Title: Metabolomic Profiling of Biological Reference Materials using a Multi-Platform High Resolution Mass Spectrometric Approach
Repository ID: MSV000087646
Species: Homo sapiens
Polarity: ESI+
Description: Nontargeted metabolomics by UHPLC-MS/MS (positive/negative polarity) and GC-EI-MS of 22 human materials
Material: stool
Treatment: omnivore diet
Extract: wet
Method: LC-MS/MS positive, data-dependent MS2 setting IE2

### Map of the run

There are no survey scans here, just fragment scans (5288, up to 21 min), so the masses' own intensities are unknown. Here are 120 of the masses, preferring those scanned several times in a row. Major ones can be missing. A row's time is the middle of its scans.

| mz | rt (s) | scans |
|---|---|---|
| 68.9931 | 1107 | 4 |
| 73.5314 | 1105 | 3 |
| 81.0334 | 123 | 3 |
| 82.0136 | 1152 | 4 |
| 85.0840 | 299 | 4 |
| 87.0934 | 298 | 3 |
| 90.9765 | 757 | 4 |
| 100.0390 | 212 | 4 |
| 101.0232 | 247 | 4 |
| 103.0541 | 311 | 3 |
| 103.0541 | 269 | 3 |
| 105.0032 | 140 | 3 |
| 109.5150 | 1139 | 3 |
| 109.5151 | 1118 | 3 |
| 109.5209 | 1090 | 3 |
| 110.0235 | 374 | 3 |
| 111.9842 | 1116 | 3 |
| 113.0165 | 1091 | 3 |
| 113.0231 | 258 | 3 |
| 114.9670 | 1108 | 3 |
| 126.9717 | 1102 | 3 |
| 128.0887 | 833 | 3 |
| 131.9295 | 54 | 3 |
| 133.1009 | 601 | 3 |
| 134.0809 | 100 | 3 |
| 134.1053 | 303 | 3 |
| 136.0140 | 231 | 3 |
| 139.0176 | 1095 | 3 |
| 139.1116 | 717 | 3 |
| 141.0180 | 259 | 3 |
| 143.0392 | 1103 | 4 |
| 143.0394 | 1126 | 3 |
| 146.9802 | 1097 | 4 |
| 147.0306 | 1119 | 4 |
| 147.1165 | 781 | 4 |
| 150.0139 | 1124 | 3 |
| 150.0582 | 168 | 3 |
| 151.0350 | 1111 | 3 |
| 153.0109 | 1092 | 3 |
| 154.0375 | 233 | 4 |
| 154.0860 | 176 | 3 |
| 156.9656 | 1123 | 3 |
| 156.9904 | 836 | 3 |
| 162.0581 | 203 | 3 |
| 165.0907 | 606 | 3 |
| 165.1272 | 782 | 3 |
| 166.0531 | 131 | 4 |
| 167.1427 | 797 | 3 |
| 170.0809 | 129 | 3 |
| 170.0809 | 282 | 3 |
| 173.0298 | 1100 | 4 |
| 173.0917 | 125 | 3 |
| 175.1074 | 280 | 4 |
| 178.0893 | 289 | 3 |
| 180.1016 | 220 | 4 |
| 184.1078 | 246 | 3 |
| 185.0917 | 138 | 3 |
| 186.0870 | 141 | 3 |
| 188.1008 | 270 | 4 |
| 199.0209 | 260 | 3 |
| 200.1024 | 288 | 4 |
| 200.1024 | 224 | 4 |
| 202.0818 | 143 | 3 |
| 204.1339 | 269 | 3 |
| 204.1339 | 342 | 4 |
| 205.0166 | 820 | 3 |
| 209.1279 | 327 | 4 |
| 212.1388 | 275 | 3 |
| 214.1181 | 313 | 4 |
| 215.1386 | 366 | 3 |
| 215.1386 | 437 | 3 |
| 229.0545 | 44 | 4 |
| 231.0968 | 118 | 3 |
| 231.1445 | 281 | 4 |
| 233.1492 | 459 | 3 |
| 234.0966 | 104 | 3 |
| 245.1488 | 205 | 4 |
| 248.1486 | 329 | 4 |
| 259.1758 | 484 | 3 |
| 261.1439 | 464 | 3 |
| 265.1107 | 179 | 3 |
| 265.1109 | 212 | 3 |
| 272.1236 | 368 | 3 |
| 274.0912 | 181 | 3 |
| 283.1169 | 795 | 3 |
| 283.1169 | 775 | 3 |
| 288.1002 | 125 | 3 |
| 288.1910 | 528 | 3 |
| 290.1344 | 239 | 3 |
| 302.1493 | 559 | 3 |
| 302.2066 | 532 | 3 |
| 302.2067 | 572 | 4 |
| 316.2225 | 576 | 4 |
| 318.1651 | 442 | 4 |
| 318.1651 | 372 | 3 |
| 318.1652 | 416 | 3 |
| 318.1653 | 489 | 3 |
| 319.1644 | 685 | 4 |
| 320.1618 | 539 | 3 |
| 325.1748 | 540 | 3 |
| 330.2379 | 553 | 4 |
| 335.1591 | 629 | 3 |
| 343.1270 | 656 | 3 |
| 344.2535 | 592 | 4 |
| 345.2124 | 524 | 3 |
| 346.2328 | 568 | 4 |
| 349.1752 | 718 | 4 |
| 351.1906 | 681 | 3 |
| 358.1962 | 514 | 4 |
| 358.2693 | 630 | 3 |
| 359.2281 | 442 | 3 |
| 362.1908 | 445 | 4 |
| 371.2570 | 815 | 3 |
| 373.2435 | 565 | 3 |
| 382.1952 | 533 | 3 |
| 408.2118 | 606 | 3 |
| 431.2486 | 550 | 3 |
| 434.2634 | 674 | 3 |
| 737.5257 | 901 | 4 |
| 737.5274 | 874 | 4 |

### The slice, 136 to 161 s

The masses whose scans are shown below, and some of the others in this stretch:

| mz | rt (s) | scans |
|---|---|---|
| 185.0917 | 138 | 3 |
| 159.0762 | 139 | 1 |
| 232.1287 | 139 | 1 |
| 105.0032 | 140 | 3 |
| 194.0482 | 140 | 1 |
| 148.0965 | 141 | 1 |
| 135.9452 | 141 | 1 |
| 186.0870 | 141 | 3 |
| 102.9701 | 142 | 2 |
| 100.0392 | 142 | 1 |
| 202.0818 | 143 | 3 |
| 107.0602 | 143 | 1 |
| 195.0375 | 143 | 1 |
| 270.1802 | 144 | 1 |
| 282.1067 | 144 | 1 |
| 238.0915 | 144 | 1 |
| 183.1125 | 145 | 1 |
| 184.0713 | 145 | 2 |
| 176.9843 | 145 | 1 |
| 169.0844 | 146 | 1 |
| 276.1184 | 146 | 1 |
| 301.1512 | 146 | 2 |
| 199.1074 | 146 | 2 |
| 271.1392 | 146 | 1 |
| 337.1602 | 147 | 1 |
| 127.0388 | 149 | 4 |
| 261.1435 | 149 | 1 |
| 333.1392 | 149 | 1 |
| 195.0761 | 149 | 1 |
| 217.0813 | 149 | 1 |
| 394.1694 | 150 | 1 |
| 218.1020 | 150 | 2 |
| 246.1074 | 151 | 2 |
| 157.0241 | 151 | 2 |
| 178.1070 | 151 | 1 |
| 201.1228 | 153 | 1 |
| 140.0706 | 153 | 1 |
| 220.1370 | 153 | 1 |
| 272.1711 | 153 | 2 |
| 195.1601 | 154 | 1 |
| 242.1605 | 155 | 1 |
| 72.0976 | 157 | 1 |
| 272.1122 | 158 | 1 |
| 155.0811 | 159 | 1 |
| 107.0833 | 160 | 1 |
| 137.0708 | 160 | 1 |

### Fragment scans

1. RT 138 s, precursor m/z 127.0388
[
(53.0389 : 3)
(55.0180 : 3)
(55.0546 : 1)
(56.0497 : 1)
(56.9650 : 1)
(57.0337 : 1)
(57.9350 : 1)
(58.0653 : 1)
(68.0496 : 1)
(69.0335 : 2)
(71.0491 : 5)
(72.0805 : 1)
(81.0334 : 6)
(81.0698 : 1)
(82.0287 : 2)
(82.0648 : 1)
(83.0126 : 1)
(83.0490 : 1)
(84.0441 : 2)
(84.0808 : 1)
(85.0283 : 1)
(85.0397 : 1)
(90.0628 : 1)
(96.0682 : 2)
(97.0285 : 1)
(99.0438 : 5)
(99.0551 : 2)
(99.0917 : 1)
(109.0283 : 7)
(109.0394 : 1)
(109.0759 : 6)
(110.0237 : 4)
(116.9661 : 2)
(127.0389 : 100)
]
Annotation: Mass differences fit H2O to 109.0283, CO to 99.0438, CH2O2 to 81.0334, C2H2O3 to 53.0389. Fragments with one fitting formula: 109.0283 C6H5O2+, 99.0438 C5H7O2+, 97.0285 C5H5O2+, 85.0397 C3H5N2O+, 85.0283 C4H5O2+, 83.0490 C5H7O+, 83.0126 C4H3O2+, 82.0287 C4H4NO+, 81.0334 C5H5O+, 71.0491 C4H7O+, 69.0335 C4H5O+, 57.0337 C3H5O+, 55.0546 C4H7+, 55.0180 C3H3O+, 53.0389 C4H5+. Formula: undetermined. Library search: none.

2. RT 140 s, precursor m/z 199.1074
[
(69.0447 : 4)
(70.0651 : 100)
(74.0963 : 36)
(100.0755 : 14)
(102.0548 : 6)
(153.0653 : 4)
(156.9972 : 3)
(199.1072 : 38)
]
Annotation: Ion formula C9H15N2O3+; adduct and structure open.
Fragment ions: 199.1072 C9H15N2O3+ (precursor) | 102.0548 C4H8NO2+ | 100.0755 C5H10NO+ | 74.0963 C4H12N+ | 70.0651 C4H8N+

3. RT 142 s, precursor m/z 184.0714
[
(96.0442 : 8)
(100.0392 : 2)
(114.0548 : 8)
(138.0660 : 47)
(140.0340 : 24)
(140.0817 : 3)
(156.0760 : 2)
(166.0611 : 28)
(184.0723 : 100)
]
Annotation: Ion C7H10N3O3+, likely [M+H]+ of C7H9N3O3; structure open.
Fragment ions: 184.0723 C7H10N3O3+ (precursor) | 166.0611 C7H8N3O2+ | 140.0817 C6H10N3O+ | 140.0340 C6H6NO3+ | 138.0660 C6H8N3O+ | 114.0548 C5H8NO2+ | 96.0442 C5H6NO+

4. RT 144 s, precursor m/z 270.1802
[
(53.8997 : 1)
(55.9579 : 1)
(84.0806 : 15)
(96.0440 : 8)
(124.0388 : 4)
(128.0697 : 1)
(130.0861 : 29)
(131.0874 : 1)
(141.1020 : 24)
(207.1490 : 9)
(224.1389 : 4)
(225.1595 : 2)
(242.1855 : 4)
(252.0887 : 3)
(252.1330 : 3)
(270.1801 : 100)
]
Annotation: Mass differences fit CO to 242.1855, C2H6O to 224.1389. Ranked ion formulas (unconfirmed): C13H24N3O3+, score 0.70. The first would be C13H23N3O3 as [M+H]+. If C13H24N3O3+: fragment formulas: 242.1855 C12H24N3O2+, 225.1595 C12H21N2O2+, 224.1389 C11H18N3O2+, 207.1490 C12H19N2O+, 141.1020 C7H13N2O+, 130.0861 C6H12NO2+, 128.0697 C6H10NO2+, 124.0388 C6H6NO2+, 96.0440 C5H6NO+, 84.0806 C5H10N+. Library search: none.

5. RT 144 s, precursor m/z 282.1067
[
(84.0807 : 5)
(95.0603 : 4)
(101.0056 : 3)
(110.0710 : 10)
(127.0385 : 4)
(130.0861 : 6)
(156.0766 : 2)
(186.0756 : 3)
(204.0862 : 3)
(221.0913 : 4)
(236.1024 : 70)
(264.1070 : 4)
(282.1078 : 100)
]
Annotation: Mass differences fit CH2O2 to 236.1024. Fragments with one fitting formula: 130.0861 C6H12NO2+, 127.0385 C6H7O3+, 110.0710 C5H8N3+, 95.0603 C5H7N2+, 84.0807 C5H10N+. Formula: undetermined. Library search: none.

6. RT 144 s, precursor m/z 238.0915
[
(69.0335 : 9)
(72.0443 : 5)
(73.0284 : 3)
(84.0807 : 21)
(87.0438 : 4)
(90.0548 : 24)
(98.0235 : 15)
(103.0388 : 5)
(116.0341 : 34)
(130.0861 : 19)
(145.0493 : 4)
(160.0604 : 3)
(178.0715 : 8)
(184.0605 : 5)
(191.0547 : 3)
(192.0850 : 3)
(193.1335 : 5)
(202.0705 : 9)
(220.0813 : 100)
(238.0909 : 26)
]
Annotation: Ion C8H16NO7+, likely [M+H]+ of C8H15NO7; structure open.
Fragment ions: 238.0909 C8H16NO7+ (precursor) | 220.0813 C8H14NO6+ | 202.0705 C8H12NO5+ | 184.0605 C8H10NO4+ | 178.0715 C6H12NO5+ | 145.0493 C6H9O4+ | 130.0861 C6H12NO2+ | 116.0341 C4H6NO3+ | 103.0388 C4H7O3+ | 98.0235 C4H4NO2+ | 90.0548 C3H8NO2+ | 87.0438 C4H7O2+ | 84.0807 C5H10N+ | 72.0443 C3H6NO+ | 69.0335 C4H5O+

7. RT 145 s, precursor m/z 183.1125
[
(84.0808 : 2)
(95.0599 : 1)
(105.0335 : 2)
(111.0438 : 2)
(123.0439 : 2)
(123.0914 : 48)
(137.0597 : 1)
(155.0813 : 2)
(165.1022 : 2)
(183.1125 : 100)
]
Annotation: Ion formula C9H15N2O2+; adduct and structure open.
Fragment ions: 183.1125 C9H15N2O2+ (precursor) | 155.0813 C7H11N2O2+ | 123.0914 C7H11N2+ | 123.0439 C7H7O2+ | 111.0438 C6H7O2+ | 105.0335 C7H5O+

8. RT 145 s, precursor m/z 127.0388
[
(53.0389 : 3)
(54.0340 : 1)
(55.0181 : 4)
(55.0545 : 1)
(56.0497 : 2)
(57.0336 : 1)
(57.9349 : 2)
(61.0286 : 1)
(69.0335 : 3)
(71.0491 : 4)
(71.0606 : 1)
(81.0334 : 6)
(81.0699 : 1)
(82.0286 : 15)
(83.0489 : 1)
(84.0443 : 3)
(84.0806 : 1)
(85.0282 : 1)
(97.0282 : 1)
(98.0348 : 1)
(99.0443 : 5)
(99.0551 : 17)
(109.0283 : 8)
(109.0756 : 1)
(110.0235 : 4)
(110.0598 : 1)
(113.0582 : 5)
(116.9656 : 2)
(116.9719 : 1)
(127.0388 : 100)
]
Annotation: Ion formula C6H7O3+; adduct and structure open.

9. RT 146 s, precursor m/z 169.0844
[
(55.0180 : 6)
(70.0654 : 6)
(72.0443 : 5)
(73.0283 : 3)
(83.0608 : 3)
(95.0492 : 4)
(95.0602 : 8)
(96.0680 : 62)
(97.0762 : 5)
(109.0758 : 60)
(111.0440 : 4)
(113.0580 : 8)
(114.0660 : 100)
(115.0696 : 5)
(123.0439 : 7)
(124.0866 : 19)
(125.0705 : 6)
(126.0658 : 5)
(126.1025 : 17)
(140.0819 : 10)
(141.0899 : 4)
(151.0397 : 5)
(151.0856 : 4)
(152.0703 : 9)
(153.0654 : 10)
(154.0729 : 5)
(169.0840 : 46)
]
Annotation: Fragments with one fitting formula: 153.0654 C7H9N2O2+, 140.0819 C6H10N3O+, 126.0658 C5H8N3O+, 125.0705 C6H9N2O+, 124.0866 C6H10N3+, 123.0439 C7H7O2+, 114.0660 C4H8N3O+, 109.0758 C6H9N2+, 97.0762 C5H9N2+, 95.0602 C5H7N2+, 55.0180 C3H3O+. Formula: undetermined. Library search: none.

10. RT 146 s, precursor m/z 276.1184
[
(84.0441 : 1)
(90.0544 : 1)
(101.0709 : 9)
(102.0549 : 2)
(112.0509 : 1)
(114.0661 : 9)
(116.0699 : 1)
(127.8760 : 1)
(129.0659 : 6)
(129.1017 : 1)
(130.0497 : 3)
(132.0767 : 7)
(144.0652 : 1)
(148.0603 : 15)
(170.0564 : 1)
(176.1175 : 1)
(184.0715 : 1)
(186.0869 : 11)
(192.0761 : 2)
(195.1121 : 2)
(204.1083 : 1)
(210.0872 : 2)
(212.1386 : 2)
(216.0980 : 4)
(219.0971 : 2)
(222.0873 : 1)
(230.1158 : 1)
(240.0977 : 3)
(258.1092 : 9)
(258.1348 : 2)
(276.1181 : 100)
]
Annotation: Ion formula C10H18N3O6+; adduct and structure open.
Fragment ions: 276.1181 C10H18N3O6+ (precursor) | 240.0977 C10H14N3O4+ | 222.0873 C10H12N3O3+ | 219.0971 C8H15N2O5+ | 216.0980 C8H14N3O4+ | 210.0872 C9H12N3O3+ | 192.0761 C9H10N3O2+ | 186.0869 C7H12N3O3+ | 184.0715 C7H10N3O3+ | 170.0564 C6H8N3O3+ | 148.0603 C5H10NO4+ | 144.0652 C6H10NO3+ | 132.0767 C4H10N3O2+ | 130.0497 C5H8NO3+ | 129.0659 C5H9N2O2+ | 114.0661 C4H8N3O+ | 102.0549 C4H8NO2+ | 101.0709 C4H9N2O+ | 90.0544 C3H8NO2+ | 84.0441 C4H6NO+

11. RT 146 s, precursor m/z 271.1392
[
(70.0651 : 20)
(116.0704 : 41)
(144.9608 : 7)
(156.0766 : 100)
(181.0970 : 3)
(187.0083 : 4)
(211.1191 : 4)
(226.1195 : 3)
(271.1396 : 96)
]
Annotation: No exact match. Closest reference: N(delta)-(5-Methyl-4-oxo-2-imidazolin-2-yl)ornithine, CC1N=C(NCCCC(N)C(=O)O)NC1=O ([M+H]+ 229.1295), shifted by +42.0106 (+C2H2O). Formula C11H18N4O4, [M+H]+. The formula is firmer than the structure.
Fragment ions: 271.1396 C11H19N4O4+ (precursor) | 211.1191 C9H15N4O2+ | 156.0766 C6H10N3O2+ | 116.0704 C5H10NO2+ | 70.0651 C4H8N+

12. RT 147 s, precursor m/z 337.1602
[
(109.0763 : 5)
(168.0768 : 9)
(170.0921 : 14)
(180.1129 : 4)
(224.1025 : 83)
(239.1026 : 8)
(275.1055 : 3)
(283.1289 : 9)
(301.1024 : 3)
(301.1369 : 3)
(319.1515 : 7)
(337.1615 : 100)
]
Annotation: Mass differences fit 3 H2O to 283.1289. Fragments with one fitting formula: 170.0921 C7H12N3O2+, 168.0768 C7H10N3O2+, 109.0763 C6H9N2+. Ranked ion formulas (unconfirmed): C14H21N6O4+, score 0.34. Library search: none.

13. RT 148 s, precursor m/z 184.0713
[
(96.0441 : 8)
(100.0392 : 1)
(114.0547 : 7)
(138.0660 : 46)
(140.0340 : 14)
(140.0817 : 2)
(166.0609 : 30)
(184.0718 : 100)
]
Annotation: Ion formula C7H10N3O3+; adduct and structure open.
Fragment ions: 184.0718 C7H10N3O3+ (precursor) | 166.0609 C7H8N3O2+ | 140.0817 C6H10N3O+ | 140.0340 C6H6NO3+ | 138.0660 C6H8N3O+ | 114.0547 C5H8NO2+ | 96.0441 C5H6NO+

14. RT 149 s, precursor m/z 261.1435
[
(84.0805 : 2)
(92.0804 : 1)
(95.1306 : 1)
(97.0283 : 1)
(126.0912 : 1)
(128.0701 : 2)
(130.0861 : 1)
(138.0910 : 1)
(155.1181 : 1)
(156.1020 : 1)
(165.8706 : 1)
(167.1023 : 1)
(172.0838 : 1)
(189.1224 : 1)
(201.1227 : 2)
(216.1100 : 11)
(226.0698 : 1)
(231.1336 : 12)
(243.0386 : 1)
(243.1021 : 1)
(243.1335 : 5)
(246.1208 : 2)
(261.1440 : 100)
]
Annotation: Ion C11H21N2O5+; neutral C11H20N2O5, RDBE 3; structure open.
Fragment ions: 261.1440 C11H21N2O5+ (precursor) | 243.1335 C11H19N2O4+ | 231.1336 C10H19N2O4+ | 201.1227 C9H17N2O3+ | 189.1224 C8H17N2O3+ | 167.1023 C5H15N2O4+ | 156.1020 C8H14NO2+ | 155.1181 C8H15N2O+ | 138.0910 C8H12NO+ | 130.0861 C6H12NO2+ | 128.0701 C6H10NO2+ | 126.0912 C7H12NO+ | 97.0283 C5H5O2+ | 84.0805 C5H10N+

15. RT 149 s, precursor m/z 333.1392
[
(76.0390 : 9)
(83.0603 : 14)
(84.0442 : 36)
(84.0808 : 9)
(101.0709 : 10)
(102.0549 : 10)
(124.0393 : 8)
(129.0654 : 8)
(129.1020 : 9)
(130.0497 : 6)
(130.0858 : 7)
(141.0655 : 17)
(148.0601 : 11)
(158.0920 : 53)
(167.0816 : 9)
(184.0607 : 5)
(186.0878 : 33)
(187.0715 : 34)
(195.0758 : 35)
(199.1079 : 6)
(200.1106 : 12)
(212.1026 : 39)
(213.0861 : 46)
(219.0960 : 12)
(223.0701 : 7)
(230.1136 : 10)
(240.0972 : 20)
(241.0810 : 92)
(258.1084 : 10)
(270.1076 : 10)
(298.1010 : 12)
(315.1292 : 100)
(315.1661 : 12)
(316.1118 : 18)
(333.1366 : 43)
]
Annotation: Tentative composition C12H21N4O7+.
Fragment ions: 333.1366 C12H21N4O7+ (precursor) | 315.1292 C12H19N4O6+ | 270.1076 C11H16N3O5+ | 258.1084 C10H16N3O5+ | 241.0810 C10H13N2O5+ | 240.0972 C10H14N3O4+ | 230.1136 C9H16N3O4+ | 223.0701 C10H11N2O4+ | 213.0861 C9H13N2O4+ | 212.1026 C9H14N3O3+ | 199.1079 C9H15N2O3+ | 195.0758 C9H11N2O3+ | 187.0715 C7H11N2O4+ | 186.0878 C7H12N3O3+ | 184.0607 C8H10NO4+ | 167.0816 C8H11N2O2+ | 158.0920 C6H12N3O2+ | 148.0601 C5H10NO4+ | 141.0655 C6H9N2O2+ | 130.0858 C6H12NO2+ | 130.0497 C5H8NO3+ | 129.1020 C6H13N2O+ | 129.0654 C5H9N2O2+ | 124.0393 C6H6NO2+ | 102.0549 C4H8NO2+ | 101.0709 C4H9N2O+ | 84.0808 C5H10N+ | 84.0442 C4H6NO+ | 83.0603 C4H7N2+ | 76.0390 C2H6NO2+
Possible structures for C12H20N4O7 [M+H]+ (probability): 16% Gly-Gln-Glu, NCC(=O)NC(CCC(N)=O)C(=O)NC(CCC(=O)O)C(=O)O | 6% Gln-Glu-Gly, NC(=O)CCC(N)C(=O)NC(CCC(=O)O)C(=O)NCC(=O)O | 78% something else

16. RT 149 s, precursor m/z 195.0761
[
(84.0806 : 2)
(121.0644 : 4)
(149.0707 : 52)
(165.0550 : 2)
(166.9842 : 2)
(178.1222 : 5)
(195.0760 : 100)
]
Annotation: Ion formula C9H11N2O3+; adduct and structure open.
Fragment ions: 195.0760 C9H11N2O3+ (precursor) | 149.0707 C8H9N2O+ | 121.0644 C8H9O+

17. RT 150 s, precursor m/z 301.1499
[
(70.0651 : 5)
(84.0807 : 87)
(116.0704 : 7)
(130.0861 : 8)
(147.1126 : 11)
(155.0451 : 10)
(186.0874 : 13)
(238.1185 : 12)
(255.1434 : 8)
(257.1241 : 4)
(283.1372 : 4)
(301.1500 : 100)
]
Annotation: Ion C12H21N4O5+, likely [M+H]+ of C12H20N4O5; structure open.
Fragment ions: 301.1500 C12H21N4O5+ (precursor) | 257.1241 C10H17N4O4+ | 238.1185 C11H16N3O3+ | 186.0874 C7H12N3O3+ | 155.0451 C6H7N2O3+ | 147.1126 C6H15N2O2+ | 130.0861 C6H12NO2+ | 116.0704 C5H10NO2+ | 84.0807 C5H10N+ | 70.0651 C4H8N+
Possible structures for C12H20N4O5 [M+H]+ (probability): 12% NC(CCCCNC(=O)CCC1NC(=O)NC1=O)C(=O)O (in silico) | 88% something else

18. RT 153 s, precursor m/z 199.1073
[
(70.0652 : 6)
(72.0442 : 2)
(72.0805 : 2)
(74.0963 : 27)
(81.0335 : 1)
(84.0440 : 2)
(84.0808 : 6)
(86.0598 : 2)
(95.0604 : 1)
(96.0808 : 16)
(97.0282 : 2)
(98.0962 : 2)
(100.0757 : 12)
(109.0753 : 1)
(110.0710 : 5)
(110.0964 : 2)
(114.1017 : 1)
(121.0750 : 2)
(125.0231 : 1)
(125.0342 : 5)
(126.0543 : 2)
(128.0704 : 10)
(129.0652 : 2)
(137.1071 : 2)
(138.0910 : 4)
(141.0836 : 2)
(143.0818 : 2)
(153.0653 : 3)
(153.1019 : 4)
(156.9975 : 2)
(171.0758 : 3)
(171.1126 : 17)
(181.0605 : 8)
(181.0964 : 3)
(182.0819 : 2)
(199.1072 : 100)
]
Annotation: Ion formula C9H15N2O3+; adduct and structure open.
Fragment ions: 199.1072 C9H15N2O3+ (precursor) | 182.0819 C9H12NO3+ | 181.0964 C9H13N2O2+ | 171.1126 C8H15N2O2+ | 171.0758 C7H11N2O3+ | 153.1019 C8H13N2O+ | 153.0653 C7H9N2O2+ | 143.0818 C6H11N2O2+ | 138.0910 C8H12NO+ | 137.1071 C8H13N2+ | 129.0652 C5H9N2O2+ | 128.0704 C6H10NO2+ | 126.0543 C6H8NO2+ | 125.0342 C5H5N2O2+ | 125.0231 C6H5O3+ | 121.0750 C7H9N2+ | 110.0964 C7H12N+ | 109.0753 C6H9N2+ | 100.0757 C5H10NO+ | 98.0962 C6H12N+ | 97.0282 C5H5O2+ | 96.0808 C6H10N+ | 95.0604 C5H7N2+ | 86.0598 C4H8NO+ | 84.0808 C5H10N+ | 84.0440 C4H6NO+ | 81.0335 C5H5O+ | 74.0963 C4H12N+ | 72.0805 C4H10N+ | 72.0442 C3H6NO+ | 70.0652 C4H8N+

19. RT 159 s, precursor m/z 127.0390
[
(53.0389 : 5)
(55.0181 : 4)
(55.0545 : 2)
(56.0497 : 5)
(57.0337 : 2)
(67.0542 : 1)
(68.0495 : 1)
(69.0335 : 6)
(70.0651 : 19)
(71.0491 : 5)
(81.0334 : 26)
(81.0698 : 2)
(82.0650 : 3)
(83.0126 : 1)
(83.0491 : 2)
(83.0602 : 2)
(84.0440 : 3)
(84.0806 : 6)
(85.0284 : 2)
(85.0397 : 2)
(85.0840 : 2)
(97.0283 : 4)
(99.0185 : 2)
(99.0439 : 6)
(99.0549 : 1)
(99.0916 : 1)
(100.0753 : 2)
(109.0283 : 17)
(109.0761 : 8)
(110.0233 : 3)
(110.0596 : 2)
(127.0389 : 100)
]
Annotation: Mass differences fit H2O to 109.0283, CO to 99.0439, CH2O2 to 81.0334, C2H2O3 to 53.0389. Fragments with one fitting formula: 109.0283 C6H5O2+, 99.0439 C5H7O2+, 99.0185 C3H3N2O2+, 97.0283 C5H5O2+, 85.0397 C3H5N2O+, 85.0284 C4H5O2+, 83.0491 C5H7O+, 83.0126 C4H3O2+, 81.0334 C5H5O+, 71.0491 C4H7O+, 69.0335 C4H5O+, 57.0337 C3H5O+, 55.0545 C4H7+, 55.0181 C3H3O+, 53.0389 C4H5+. Formula: undetermined. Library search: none.

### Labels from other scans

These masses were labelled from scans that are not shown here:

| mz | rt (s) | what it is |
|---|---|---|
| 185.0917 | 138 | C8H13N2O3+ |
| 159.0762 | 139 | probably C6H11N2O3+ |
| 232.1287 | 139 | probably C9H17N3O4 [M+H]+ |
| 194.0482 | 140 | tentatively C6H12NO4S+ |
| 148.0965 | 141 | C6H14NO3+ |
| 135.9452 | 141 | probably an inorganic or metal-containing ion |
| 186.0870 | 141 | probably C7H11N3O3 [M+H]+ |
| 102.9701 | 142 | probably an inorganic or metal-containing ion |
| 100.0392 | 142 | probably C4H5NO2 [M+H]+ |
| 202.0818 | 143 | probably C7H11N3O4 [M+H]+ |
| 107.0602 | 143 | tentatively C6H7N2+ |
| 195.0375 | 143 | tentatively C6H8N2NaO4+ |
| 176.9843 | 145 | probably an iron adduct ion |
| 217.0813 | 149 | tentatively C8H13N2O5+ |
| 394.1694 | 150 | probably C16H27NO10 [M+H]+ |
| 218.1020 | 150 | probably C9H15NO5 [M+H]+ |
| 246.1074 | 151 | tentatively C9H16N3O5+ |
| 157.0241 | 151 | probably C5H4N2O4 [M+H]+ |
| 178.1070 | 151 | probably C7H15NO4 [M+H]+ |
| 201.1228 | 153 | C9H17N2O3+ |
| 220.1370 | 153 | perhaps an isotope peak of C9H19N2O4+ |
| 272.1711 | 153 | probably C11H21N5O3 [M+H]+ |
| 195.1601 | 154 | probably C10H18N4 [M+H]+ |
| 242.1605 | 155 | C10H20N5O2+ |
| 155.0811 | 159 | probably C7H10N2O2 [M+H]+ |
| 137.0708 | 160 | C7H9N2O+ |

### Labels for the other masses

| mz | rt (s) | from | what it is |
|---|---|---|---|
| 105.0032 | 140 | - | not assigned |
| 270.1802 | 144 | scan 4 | not assigned |
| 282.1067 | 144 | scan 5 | not assigned |
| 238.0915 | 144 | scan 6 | probably C8H15NO7 [M+H]+ |
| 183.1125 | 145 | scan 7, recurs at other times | C9H15N2O2+ (perhaps background, or a peak's tail) |
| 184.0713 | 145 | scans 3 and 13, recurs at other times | probably C7H9N3O3 [M+H]+ (perhaps background, or a peak's tail) |
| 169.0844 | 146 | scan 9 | not assigned |
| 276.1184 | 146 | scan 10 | C10H18N3O6+ |
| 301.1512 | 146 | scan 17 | probably C12H20N4O5 [M+H]+ |
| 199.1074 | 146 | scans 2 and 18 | C9H15N2O3+ |
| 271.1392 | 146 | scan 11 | probably C11H18N4O4 [M+H]+ |
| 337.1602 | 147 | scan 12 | not assigned |
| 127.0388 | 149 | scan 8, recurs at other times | probably C6H7O3+ (perhaps background, or a peak's tail) |
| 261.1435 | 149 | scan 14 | C11H21N2O5+ |
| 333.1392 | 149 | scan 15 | tentatively C12H21N4O7+ |
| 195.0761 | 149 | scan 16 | C9H11N2O3+ |
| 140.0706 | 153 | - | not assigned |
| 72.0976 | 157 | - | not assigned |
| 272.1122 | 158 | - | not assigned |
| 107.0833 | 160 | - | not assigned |